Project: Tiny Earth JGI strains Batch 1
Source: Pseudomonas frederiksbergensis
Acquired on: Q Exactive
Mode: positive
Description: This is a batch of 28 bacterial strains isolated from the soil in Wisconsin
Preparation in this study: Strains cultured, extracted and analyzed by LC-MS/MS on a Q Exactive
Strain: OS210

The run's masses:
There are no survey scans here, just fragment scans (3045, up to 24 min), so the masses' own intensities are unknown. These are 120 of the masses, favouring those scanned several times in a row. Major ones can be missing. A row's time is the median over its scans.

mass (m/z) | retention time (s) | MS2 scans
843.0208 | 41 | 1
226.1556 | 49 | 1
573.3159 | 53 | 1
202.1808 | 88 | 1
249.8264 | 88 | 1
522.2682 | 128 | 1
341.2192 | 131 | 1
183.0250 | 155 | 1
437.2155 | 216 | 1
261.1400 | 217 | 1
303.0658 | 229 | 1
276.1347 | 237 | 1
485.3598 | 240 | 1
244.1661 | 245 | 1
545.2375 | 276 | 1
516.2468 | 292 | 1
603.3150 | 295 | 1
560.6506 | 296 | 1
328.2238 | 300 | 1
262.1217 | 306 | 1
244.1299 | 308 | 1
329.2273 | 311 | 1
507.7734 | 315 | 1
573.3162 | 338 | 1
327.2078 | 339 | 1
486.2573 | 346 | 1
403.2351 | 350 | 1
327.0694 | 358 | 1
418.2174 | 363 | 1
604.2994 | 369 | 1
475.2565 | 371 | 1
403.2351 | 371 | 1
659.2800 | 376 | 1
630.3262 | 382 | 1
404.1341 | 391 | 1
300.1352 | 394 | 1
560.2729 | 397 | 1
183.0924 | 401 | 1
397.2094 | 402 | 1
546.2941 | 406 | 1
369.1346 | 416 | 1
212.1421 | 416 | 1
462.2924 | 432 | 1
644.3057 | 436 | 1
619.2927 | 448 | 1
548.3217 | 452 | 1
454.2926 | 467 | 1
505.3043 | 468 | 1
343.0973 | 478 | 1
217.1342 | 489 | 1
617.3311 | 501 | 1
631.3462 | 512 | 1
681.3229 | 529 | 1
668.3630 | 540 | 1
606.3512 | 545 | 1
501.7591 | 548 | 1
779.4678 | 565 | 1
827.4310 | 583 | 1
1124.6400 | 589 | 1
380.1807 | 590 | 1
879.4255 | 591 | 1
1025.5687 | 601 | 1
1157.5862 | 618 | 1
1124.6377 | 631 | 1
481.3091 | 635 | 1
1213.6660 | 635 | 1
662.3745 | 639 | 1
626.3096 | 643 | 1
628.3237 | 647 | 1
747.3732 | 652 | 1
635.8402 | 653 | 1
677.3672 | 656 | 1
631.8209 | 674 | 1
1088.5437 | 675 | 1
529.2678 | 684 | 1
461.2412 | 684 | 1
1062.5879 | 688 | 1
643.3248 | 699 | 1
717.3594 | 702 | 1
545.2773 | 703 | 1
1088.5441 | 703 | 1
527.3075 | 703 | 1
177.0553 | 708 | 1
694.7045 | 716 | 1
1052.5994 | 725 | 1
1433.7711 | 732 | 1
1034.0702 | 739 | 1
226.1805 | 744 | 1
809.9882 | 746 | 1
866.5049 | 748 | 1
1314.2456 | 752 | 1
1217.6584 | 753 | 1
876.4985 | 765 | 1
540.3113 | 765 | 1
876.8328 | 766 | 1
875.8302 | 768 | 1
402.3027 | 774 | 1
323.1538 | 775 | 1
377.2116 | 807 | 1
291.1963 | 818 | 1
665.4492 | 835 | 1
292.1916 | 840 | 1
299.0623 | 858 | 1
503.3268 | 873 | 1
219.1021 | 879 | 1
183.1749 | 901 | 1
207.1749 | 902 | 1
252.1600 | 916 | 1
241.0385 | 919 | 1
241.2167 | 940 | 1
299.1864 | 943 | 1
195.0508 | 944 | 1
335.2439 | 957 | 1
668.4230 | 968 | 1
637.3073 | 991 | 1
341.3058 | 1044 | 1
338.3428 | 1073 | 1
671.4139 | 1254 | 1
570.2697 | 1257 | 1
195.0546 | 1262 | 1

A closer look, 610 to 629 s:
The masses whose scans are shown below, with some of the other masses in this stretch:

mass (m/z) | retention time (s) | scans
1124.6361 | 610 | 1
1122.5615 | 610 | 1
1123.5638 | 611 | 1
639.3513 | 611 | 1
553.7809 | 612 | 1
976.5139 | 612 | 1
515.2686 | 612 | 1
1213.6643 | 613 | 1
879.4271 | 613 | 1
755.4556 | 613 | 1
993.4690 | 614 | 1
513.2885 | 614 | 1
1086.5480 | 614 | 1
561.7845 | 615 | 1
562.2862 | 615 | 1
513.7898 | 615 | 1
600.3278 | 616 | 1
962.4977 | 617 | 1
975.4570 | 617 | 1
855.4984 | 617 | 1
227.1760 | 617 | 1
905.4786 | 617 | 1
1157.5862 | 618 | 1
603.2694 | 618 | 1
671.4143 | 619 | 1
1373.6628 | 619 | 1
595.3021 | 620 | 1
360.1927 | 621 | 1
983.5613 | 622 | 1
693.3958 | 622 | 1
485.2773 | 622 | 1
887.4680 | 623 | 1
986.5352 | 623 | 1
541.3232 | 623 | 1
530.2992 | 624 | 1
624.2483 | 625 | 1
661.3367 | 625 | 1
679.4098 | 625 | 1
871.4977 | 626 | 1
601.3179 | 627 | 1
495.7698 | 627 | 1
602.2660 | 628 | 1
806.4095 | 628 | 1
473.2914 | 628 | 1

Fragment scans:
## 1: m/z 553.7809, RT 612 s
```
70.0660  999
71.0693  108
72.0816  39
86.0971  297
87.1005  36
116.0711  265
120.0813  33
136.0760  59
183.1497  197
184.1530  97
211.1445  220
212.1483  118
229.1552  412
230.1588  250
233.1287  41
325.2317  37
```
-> Fragments with one fitting formula: 136.0760 C8H10NO+, 116.0711 C5H10NO2+, 86.0971 C5H12N+.

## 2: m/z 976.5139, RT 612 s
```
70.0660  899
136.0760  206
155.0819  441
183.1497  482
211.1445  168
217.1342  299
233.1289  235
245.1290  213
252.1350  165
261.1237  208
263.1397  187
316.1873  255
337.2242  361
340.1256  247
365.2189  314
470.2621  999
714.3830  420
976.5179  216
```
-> Best ion formula, uncertain: C49H70N9O12+.
Peak formulas, by exact mass:
70.0660 C4H8N+
136.0760 C8H10NO+
155.0819 C7H11N2O2+
183.1497 C10H19N2O+
211.1445 C11H19N2O2+
217.1342 C13H17N2O+
233.1289 C13H17N2O2+
245.1290 C14H17N2O2+
252.1350 C12H18N3O3+
261.1237 C14H17N2O3+
263.1397 C14H19N2O3+
316.1873 C14H26N3O5+
976.5179 precursor

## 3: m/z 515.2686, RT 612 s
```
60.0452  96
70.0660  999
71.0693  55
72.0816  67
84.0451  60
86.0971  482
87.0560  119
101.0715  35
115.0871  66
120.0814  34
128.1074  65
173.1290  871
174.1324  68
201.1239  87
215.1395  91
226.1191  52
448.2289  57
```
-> Fragments with one fitting formula: 173.1290 C8H17N2O2+, 128.1074 C7H14NO+, 115.0871 C5H11N2O+, 87.0560 C3H7N2O+, 86.0971 C5H12N+, 84.0451 C4H6NO+.

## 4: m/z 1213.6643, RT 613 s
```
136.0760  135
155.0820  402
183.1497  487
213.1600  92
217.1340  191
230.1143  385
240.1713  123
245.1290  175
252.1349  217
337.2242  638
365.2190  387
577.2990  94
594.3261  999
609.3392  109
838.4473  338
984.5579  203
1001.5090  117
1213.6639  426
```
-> The ion is C61H89N12O14+.
Peak formulas, by exact mass:
136.0760 C8H10NO+
155.0820 C7H11N2O2+
183.1497 C10H19N2O+
213.1600 C11H21N2O2+
217.1340 C13H17N2O+
230.1143 C9H16N3O4+
240.1713 C12H22N3O2+
245.1290 C14H17N2O2+
252.1349 C12H18N3O3+
1001.5090 C45H69N12O14+
1213.6639 precursor

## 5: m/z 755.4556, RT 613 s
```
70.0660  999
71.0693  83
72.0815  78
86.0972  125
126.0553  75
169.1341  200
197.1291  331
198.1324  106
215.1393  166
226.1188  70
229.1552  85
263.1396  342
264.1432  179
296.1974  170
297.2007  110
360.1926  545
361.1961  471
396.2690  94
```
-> C39H60N7O8+; most likely C39H59N7O8 as [M+H]+. No structure assigned. What was isolated is the M+1 isotope of that ion.

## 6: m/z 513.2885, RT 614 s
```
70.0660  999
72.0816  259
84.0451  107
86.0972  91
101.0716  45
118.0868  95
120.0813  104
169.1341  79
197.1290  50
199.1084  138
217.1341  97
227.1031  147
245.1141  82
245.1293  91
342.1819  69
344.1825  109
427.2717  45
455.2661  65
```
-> Fragments with one fitting formula: 169.1341 C9H17N2O+, 120.0813 C8H10N+, 118.0868 C5H12NO2+, 86.0972 C5H12N+, 84.0451 C4H6NO+.

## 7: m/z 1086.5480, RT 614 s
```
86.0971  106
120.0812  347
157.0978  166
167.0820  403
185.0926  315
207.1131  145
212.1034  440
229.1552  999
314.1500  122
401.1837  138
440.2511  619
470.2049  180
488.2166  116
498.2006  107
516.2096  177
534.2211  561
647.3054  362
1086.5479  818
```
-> Best ion formula, uncertain: C50H76N11O16+.
Peak formulas, by exact mass:
86.0971 C5H12N+
120.0812 C8H10N+
157.0978 C7H13N2O2+
167.0820 C8H11N2O2+
185.0926 C8H13N2O3+
207.1131 C11H15N2O2+
212.1034 C9H14N3O3+
229.1552 C11H21N2O3+
314.1500 C15H18N6O2+•
1086.5479 precursor

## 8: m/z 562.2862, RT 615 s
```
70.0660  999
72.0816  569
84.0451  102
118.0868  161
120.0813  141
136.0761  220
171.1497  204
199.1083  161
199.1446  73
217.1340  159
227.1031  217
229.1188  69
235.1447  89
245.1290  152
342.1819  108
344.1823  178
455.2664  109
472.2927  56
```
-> Fragments with one fitting formula: 171.1497 C9H19N2O+, 136.0761 C8H10NO+, 120.0813 C8H10N+, 118.0868 C5H12NO2+, 84.0451 C4H6NO+.

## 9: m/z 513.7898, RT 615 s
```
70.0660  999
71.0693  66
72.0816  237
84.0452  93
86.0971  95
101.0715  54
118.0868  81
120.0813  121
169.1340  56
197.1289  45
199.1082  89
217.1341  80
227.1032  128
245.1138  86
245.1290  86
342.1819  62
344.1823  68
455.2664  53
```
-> Fragments with one fitting formula: 169.1340 C9H17N2O+, 120.0813 C8H10N+, 118.0868 C5H12NO2+, 101.0715 C4H9N2O+, 86.0971 C5H12N+, 84.0452 C4H6NO+.

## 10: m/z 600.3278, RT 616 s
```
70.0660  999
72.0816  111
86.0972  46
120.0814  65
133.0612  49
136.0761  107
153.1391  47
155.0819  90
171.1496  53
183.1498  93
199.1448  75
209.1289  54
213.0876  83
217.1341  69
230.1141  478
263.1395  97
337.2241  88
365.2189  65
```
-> Fragments with one fitting formula: 171.1496 C9H19N2O+, 155.0819 C7H11N2O2+, 136.0761 C8H10NO+, 120.0814 C8H10N+.

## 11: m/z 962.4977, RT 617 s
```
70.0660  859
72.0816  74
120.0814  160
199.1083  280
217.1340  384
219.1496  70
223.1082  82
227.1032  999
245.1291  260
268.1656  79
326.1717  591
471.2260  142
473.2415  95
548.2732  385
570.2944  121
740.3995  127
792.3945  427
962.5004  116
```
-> C48H68N9O12+; most likely C48H67N9O12 as [M+H]+. No structure assigned. Class: Carboxylic acids and derivatives.
Peak formulas, by exact mass:
70.0660 C4H8N+
72.0816 C4H10N+
120.0814 C8H10N+
199.1083 C9H15N2O3+
217.1340 C13H17N2O+
219.1496 C13H19N2O+
223.1082 C11H15N2O3+
227.1032 C10H15N2O4+
245.1291 C14H17N2O2+
326.1717 C15H24N3O5+
740.3995 C37H54N7O9+
792.3945 C40H54N7O10+
962.5004 precursor

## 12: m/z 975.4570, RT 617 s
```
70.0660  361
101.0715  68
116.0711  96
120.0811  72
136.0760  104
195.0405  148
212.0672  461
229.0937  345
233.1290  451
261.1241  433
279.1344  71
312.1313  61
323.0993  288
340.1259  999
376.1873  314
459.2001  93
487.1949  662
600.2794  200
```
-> C47H63N10O13+; most likely C47H62N10O13 as [M+H]+. No structure assigned. Class: Polypeptides.
Peak formulas, by exact mass:
70.0660 C4H8N+
101.0715 C4H9N2O+
116.0711 C5H10NO2+
120.0811 C8H10N+
136.0760 C8H10NO+
195.0405 C8H7N2O4+
212.0672 C8H10N3O4+
229.0937 C8H13N4O4+
233.1290 C13H17N2O2+
261.1241 C14H17N2O3+
279.1344 C14H19N2O4+
312.1313 C12H18N5O5+
376.1873 C19H26N3O5+

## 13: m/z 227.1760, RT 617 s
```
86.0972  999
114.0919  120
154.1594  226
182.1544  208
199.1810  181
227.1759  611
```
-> The ion is C12H23N2O2+. Class: Carboxylic acids and derivatives.
Peak formulas, by exact mass:
86.0972 C5H12N+
114.0919 C6H12NO+
154.1594 C10H20N+ loss of C2H3NO2
182.1544 C11H20NO+ loss of CH3NO
199.1810 C11H23N2O+ loss of CO
227.1759 precursor

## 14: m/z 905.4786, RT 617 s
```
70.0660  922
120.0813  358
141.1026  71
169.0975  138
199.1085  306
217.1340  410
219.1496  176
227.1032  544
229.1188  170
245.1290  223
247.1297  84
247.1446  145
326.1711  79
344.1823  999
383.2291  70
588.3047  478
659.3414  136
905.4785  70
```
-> Likely CC(NC(=O)C(NC(=O)C(N)Cc1ccccc1)C(C)C)C(=O)N1CCCC1C(=O)NC(Cc1ccccc1)C(=O)N1CCCC1C(=O)NC(CCC(=O)O)C(=O)NC(C(=O)O)C(C)C or a close isomer (C46H64N8O11, [M+H]+). Class: Carboxylic acids and derivatives.
Peak formulas, by exact mass:
70.0660 C4H8N+
120.0813 C8H10N+
141.1026 C7H13N2O+
169.0975 C8H13N2O2+
199.1085 C9H15N2O3+
217.1340 C13H17N2O+
219.1496 C13H19N2O+
227.1032 C10H15N2O4+
229.1188 C10H17N2O4+
245.1290 C14H17N2O2+
247.1297 C10H19N2O5+
247.1446 C14H19N2O2+
344.1823 C15H26N3O6+
383.2291 C17H35O9+
588.3047 C29H42N5O8+
659.3414 C32H47N6O9+
905.4785 precursor

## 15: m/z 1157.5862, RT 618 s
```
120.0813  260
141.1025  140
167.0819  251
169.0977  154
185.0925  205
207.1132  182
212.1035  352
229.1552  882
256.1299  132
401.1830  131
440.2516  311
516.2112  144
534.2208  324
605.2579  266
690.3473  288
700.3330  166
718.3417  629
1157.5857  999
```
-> Best ion formula, uncertain: C53H81N12O17+.
Peak formulas, by exact mass:
120.0813 C8H10N+
141.1025 C7H13N2O+
167.0819 C8H11N2O2+
169.0977 C8H13N2O2+
185.0925 C8H13N2O3+
207.1132 C11H15N2O2+
212.1035 C9H14N3O3+
229.1552 C11H21N2O3+
256.1299 C11H18N3O4+
1157.5857 precursor

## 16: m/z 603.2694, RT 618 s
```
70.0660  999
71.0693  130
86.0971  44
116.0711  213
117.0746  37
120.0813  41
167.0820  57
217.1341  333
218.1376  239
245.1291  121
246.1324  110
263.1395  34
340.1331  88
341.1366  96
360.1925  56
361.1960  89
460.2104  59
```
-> Best ion formula, uncertain: C29H40N5O7S+. What was isolated is the M+1 isotope of that ion.

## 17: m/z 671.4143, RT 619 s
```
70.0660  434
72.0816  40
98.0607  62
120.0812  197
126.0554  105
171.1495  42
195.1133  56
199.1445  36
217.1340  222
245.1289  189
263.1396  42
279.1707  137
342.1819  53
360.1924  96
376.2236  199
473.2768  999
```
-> Tentatively CC(C)CC(NC(=O)C(Cc1ccccc1)NC(=O)C1CCCN1C(=O)C1CCCN1C(=O)C(NC(=O)C(N)C(C)C)C(C)C)C(=O)O or a related isomer (C35H54N6O7, [M+H]+). Class: Polypeptides.
Peak formulas, by exact mass:
70.0660 C4H8N+
72.0816 C4H10N+
98.0607 C5H8NO+
120.0812 C8H10N+
126.0554 C6H8NO2+
171.1495 C9H19N2O+
195.1133 C10H15N2O2+
217.1340 C13H17N2O+
245.1289 C14H17N2O2+
263.1396 C14H19N2O3+
279.1707 C15H23N2O3+
342.1819 C19H24N3O3+
360.1924 C19H26N3O4+
376.2236 C20H30N3O4+
473.2768 C25H37N4O5+

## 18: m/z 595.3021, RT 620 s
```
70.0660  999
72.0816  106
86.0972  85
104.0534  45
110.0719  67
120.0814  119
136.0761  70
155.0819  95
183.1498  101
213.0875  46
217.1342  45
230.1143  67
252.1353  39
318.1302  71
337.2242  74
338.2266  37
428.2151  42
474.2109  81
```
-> Fragments with one fitting formula: 155.0819 C7H11N2O2+, 136.0761 C8H10NO+, 120.0814 C8H10N+, 110.0719 C5H8N3+, 86.0972 C5H12N+.

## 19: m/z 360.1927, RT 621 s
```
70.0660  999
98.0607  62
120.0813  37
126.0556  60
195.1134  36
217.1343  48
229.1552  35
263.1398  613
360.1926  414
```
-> Tentatively Pro-Pro-Phe, O=C(O)C(Cc1ccccc1)NC(=O)C1CCCN1C(=O)C1CCCN1 or a related isomer (C19H25N3O4, [M+H]+). Class: Polypeptides.
Chance of each structure for C19H25N3O4 [M+H]+:
Pro-Pro-Phe, O=C(O)C(Cc1ccccc1)NC(=O)C1CCCN1C(=O)C1CCCN1, p=35%
Pro-Phe-Pro, O=C(NC(Cc1ccccc1)C(=O)N1CCCC1C(=O)O)C1CCCN1, p=4%
not listed, p=61%
Peak formulas, by exact mass:
70.0660 C4H8N+
98.0607 C5H8NO+
126.0556 C6H8NO2+
217.1343 C13H17N2O+
263.1398 C14H19N2O3+ loss of C5H7NO
360.1926 precursor

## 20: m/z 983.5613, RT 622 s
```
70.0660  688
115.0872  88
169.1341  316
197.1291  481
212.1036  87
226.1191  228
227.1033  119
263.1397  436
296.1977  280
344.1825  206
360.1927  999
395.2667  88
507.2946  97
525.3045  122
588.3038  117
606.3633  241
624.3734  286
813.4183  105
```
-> C48H75N10O12+; most likely C48H74N10O12 as [M+H]+. No structure assigned.
Peak formulas, by exact mass:
70.0660 C4H8N+
115.0872 C5H11N2O+
169.1341 C9H17N2O+
197.1291 C10H17N2O2+
212.1036 C9H14N3O3+
226.1191 C10H16N3O3+
227.1033 C10H15N2O4+
263.1397 C14H19N2O3+
296.1977 C15H26N3O3+
344.1825 C15H26N3O6+
360.1927 C19H26N3O4+
395.2667 C20H35N4O4+
813.4183 C39H57N8O11+

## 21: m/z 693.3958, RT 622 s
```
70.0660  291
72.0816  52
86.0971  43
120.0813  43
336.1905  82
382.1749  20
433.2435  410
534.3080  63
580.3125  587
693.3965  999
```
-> Appears at about the same time as scan 17, and together they fit one molecule, C35H54N6O7, as [M+H]+ there and [M+Na]+ here. The ion is then C35H54N6NaO7+.
Peak formulas, by exact mass:
70.0660 C4H8N+
72.0816 C4H10N+
86.0971 C5H12N+
120.0813 C8H10N+
336.1905 C15H27N3NaO4+
433.2435 C20H34N4NaO5+
580.3125 C29H43N5NaO6+
693.3965 precursor

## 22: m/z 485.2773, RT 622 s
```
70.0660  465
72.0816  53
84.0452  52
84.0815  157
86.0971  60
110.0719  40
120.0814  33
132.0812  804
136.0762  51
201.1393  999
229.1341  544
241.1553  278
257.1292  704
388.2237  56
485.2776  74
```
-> C26H37N4O5+; most likely C26H36N4O5 as [M+H]+. No structure assigned. Class: Carboxylic acids and derivatives.
Peak formulas, by exact mass:
70.0660 C4H8N+
72.0816 C4H10N+
84.0452 C4H6NO+
84.0815 C5H10N+
86.0971 C5H12N+
110.0719 C5H8N3+
132.0812 C9H10N+
136.0762 C8H10NO+
201.1393 C13H17N2+
229.1341 C14H17N2O+
241.1553 C12H21N2O3+
257.1292 C15H17N2O2+
388.2237 C21H30N3O4+ loss of C5H7NO
485.2776 precursor

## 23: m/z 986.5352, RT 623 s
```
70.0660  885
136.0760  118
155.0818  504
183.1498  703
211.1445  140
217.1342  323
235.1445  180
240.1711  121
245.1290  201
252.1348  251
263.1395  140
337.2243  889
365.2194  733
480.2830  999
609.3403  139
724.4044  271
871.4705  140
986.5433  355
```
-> Tentatively CCC(C)C(NC(=O)C1CCCN1C(=O)CNC(=O)C1CCCN1C(=O)C(Cc1ccccc1)NC(=O)C1CCCN1C(=O)C(Cc1ccc(O)cc1)NC(=O)C(N)C(C)C)C(=O)N1CCCC1C(=O)O or a related isomer (C51H71N9O11, [M+H]+). Class: Carboxylic acids and derivatives.
Peak formulas, by exact mass:
70.0660 C4H8N+
136.0760 C8H10NO+
155.0818 C7H11N2O2+
183.1498 C10H19N2O+
211.1445 C11H19N2O2+
217.1342 C13H17N2O+
235.1445 C13H19N2O2+
240.1711 C12H22N3O2+
245.1290 C14H17N2O2+
252.1348 C12H18N3O3+
263.1395 C14H19N2O3+
986.5433 precursor

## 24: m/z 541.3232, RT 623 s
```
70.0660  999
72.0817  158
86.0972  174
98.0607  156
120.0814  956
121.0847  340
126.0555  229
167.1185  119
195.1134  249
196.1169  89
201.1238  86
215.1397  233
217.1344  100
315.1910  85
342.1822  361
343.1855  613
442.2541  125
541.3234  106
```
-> Fragments with one fitting formula: 167.1185 C9H15N2O+, 126.0555 C6H8NO2+, 120.0814 C8H10N+, 98.0607 C5H8NO+, 86.0972 C5H12N+.

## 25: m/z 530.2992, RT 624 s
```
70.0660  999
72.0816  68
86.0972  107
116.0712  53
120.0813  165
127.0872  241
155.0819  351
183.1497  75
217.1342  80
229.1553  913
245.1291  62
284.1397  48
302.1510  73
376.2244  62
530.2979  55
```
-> Tentatively CCC(C)C(NC(=O)C1CCCN1C(=O)CNC(=O)C1CCCN1C(=O)C(N)Cc1ccccc1)C(=O)O or a related isomer (C27H39N5O6, [M+H]+). Class: Polypeptides.
Chance of each structure for C27H39N5O6 [M+H]+:
CCC(C)C(NC(=O)C1CCCN1C(=O)CNC(=O)C1CCCN1C(=O)C(N)Cc1ccccc1)C(=O)O, p=23%
CC(C)CC(NC(=O)C1CCCN1C(=O)CNC(=O)C1CCCN1C(=O)C(N)Cc1ccccc1)C(=O)O (in silico), p=4%
not listed, p=73%
Peak formulas, by exact mass:
70.0660 C4H8N+
72.0816 C4H10N+
86.0972 C5H12N+
116.0712 C5H10NO2+
120.0813 C8H10N+
127.0872 C6H11N2O+
155.0819 C7H11N2O2+
183.1497 C10H19N2O+
217.1342 C13H17N2O+
229.1553 C11H21N2O3+
245.1291 C14H17N2O2+
284.1397 C16H18N3O2+
302.1510 C16H20N3O3+
376.2244 C20H30N3O4+
530.2979 precursor

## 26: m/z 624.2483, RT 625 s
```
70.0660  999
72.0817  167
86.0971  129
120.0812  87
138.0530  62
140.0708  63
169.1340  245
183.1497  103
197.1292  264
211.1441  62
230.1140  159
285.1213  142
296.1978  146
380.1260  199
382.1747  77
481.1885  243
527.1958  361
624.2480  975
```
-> C29H39N5NaO7S+; most likely C29H39N5O7S as [M+Na]+. No structure assigned.
Chance of each structure for C29H39N5O7S [M+Na]+:
CSCCC(NC(=O)C1CCC(=O)N1)C(=O)N1CCCC1C(=O)NC(Cc1ccccc1)C(=O)N1CCCC1C(=O)O (in silico), p=16%
not listed, p=84%
Peak formulas, by exact mass:
70.0660 C4H8N+
72.0817 C4H10N+
86.0971 C5H12N+
120.0812 C8H10N+
138.0530 C5H9NNaO2+
140.0708 C7H10NO2+
169.1340 C9H17N2O+
183.1497 C10H19N2O+
197.1292 C10H17N2O2+
211.1441 C11H19N2O2+
230.1140 C9H16N3O4+
296.1978 C15H26N3O3+
481.1885 C23H30N4NaO4S+
527.1958 C24H32N4NaO6S+ loss of C5H7NO
624.2480 precursor

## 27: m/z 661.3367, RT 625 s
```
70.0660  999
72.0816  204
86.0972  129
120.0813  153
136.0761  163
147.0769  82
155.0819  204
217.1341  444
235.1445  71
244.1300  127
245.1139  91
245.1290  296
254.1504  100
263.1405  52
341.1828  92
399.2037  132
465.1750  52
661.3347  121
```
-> C35H45N6O7+; most likely C35H44N6O7 as [M+H]+. No structure assigned. Class: Carboxylic acids and derivatives.
Chance of each structure for C35H44N6O7 [M+H]+:
CC(C)C1NC(=O)CNC(=O)C2CCCN2C(=O)C(Cc2ccccc2)NC(=O)C2CCCN2C(=O)C(Cc2ccc(O)cc2)NC1=O (in silico), p=13%
not listed, p=87%
Peak formulas, by exact mass:
70.0660 C4H8N+
72.0816 C4H10N+
86.0972 C5H12N+
120.0813 C8H10N+
136.0761 C8H10NO+
147.0769 C5H11N2O3+
155.0819 C7H11N2O2+
217.1341 C13H17N2O+
235.1445 C13H19N2O2+
244.1300 C10H18N3O4+
245.1139 C10H17N2O5+
245.1290 C14H17N2O2+
254.1504 C12H20N3O3+
263.1405 C14H19N2O3+
341.1828 C15H25N4O5+
399.2037 C21H27N4O4+
661.3347 precursor

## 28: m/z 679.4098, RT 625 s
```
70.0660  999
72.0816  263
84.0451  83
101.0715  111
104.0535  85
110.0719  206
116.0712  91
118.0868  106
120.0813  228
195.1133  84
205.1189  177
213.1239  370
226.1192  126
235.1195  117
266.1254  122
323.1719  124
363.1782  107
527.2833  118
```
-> Fragments with one fitting formula: 120.0813 C8H10N+, 118.0868 C5H12NO2+, 116.0712 C5H10NO2+, 110.0719 C5H8N3+, 101.0715 C4H9N2O+, 84.0451 C4H6NO+.

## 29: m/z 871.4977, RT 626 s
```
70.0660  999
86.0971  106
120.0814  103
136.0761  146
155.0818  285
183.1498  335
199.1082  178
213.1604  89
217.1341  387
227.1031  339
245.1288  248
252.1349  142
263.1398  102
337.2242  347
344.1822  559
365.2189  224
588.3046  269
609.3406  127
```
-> Best ion formula, uncertain: C43H67N8O11+. A better scan would help confirm this.
Peak formulas, by exact mass:
70.0660 C4H8N+
86.0971 C5H12N+
120.0814 C8H10N+
136.0761 C8H10NO+
155.0818 C7H11N2O2+
183.1498 C10H19N2O+
199.1082 C9H15N2O3+
213.1604 C11H21N2O2+
217.1341 C13H17N2O+
227.1031 C10H15N2O4+
245.1288 C14H17N2O2+
252.1349 C12H18N3O3+
263.1398 C14H19N2O3+
344.1822 C15H26N3O6+
588.3046 C29H42N5O8+

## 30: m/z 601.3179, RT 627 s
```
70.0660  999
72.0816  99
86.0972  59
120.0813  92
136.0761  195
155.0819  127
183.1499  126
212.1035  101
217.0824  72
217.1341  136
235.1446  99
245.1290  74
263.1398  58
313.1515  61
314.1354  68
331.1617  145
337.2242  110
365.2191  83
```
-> Fragments with one fitting formula: 155.0819 C7H11N2O2+, 136.0761 C8H10NO+, 120.0813 C8H10N+, 86.0972 C5H12N+.

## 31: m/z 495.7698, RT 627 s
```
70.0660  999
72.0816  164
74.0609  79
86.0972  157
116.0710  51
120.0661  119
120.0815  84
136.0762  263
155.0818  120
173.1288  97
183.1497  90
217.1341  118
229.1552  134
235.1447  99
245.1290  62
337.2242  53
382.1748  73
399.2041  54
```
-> Fragments with one fitting formula: 173.1288 C8H17N2O2+, 155.0818 C7H11N2O2+, 136.0762 C8H10NO+, 120.0815 C8H10N+, 120.0661 C4H10NO3+, 116.0710 C5H10NO2+, 86.0972 C5H12N+.

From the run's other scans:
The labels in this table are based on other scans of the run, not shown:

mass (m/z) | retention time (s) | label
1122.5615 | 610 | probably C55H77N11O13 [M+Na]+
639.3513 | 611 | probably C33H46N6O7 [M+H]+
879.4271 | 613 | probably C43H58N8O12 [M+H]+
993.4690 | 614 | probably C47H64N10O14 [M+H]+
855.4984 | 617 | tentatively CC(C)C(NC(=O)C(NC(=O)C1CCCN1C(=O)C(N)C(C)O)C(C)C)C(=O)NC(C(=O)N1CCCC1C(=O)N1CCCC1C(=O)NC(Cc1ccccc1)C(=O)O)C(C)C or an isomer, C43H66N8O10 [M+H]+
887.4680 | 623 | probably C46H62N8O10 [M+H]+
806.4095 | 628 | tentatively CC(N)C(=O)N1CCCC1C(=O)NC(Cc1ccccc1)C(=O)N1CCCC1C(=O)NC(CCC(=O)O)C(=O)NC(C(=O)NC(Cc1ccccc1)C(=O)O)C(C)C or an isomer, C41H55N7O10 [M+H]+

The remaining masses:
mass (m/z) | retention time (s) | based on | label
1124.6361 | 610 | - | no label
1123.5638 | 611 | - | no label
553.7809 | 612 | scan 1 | no label
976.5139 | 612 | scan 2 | tentatively C49H70N9O12+
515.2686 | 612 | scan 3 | no label
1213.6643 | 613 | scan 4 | C61H89N12O14+
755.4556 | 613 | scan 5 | perhaps an isotope peak of C39H60N7O8+
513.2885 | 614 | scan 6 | no label
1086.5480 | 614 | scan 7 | tentatively C50H76N11O16+
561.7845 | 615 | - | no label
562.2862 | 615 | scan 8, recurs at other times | no label (perhaps background, or a peak's tail)
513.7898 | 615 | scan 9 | no label
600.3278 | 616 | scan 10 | no label
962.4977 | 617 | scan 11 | probably C48H67N9O12 [M+H]+
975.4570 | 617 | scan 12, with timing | probably [M+H-H2O]+ of the molecule that gives 993.4690 (C47H64N10O14)
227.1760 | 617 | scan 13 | C12H23N2O2+
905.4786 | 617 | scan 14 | likely CC(NC(=O)C(NC(=O)C(N)Cc1ccccc1)C(C)C)C(=O)N1CCCC1C(=O)NC(Cc1ccccc1)C(=O)N1CCCC1C(=O)NC(CCC(=O)O)C(=O)NC(C(=O)O)C(C)C or an isomer, C46H64N8O11 [M+H]+
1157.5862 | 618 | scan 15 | tentatively C53H81N12O17+
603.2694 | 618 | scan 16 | perhaps an isotope peak of C29H40N5O7S+
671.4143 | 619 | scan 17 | tentatively CC(C)CC(NC(=O)C(Cc1ccccc1)NC(=O)C1CCCN1C(=O)C1CCCN1C(=O)C(NC(=O)C(N)C(C)C)C(C)C)C(=O)O or an isomer, C35H54N6O7 [M+H]+
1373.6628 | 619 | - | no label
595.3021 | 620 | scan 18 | no label
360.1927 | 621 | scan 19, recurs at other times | tentatively Pro-Pro-Phe or an isomer, C19H25N3O4 [M+H]+ (perhaps background, or a peak's tail)
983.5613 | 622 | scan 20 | probably C48H74N10O12 [M+H]+
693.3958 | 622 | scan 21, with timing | probably [M+Na]+ of the molecule that gives 671.4143 (C35H54N6O7)
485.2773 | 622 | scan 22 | probably C26H36N4O5 [M+H]+
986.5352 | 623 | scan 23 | tentatively CCC(C)C(NC(=O)C1CCCN1C(=O)CNC(=O)C1CCCN1C(=O)C(Cc1ccccc1)NC(=O)C1CCCN1C(=O)C(Cc1ccc(O)cc1)NC(=O)C(N)C(C)C)C(=O)N1CCCC1C(=O)O or an isomer, C51H71N9O11 [M+H]+
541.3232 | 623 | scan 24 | no label
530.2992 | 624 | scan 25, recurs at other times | tentatively CCC(C)C(NC(=O)C1CCCN1C(=O)CNC(=O)C1CCCN1C(=O)C(N)Cc1ccccc1)C(=O)O or an isomer, C27H39N5O6 [M+H]+ (perhaps background, or a peak's tail)
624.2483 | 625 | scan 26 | probably C29H39N5O7S [M+Na]+
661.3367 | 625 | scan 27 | probably C35H44N6O7 [M+H]+
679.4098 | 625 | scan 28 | no label
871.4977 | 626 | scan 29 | tentatively C43H67N8O11+
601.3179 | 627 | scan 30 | no label
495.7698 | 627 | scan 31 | no label
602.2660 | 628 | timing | probably [M+H]+ of the molecule that gives 624.2483 (C29H39N5O7S)
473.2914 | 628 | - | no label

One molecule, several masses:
- At 614 s, 2 masses probably come from one molecule, C47H64N10O14: 993.4690 [M+H]+ and 975.4570 [M+H-H2O]+.
- At 619 s, 2 masses probably come from one molecule, tentatively CC(C)CC(NC(=O)C(Cc1ccccc1)NC(=O)C1CCCN1C(=O)C1CCCN1C(=O)C(NC(=O)C(N)C(C)C)C(C)C)C(=O)O or an isomer (C35H54N6O7): 671.4143 [M+H]+ and 693.3958 [M+Na]+.
- At 625 s, 2 masses probably come from one molecule, C29H39N5O7S: 624.2483 [M+Na]+ and 602.2660 [M+H]+.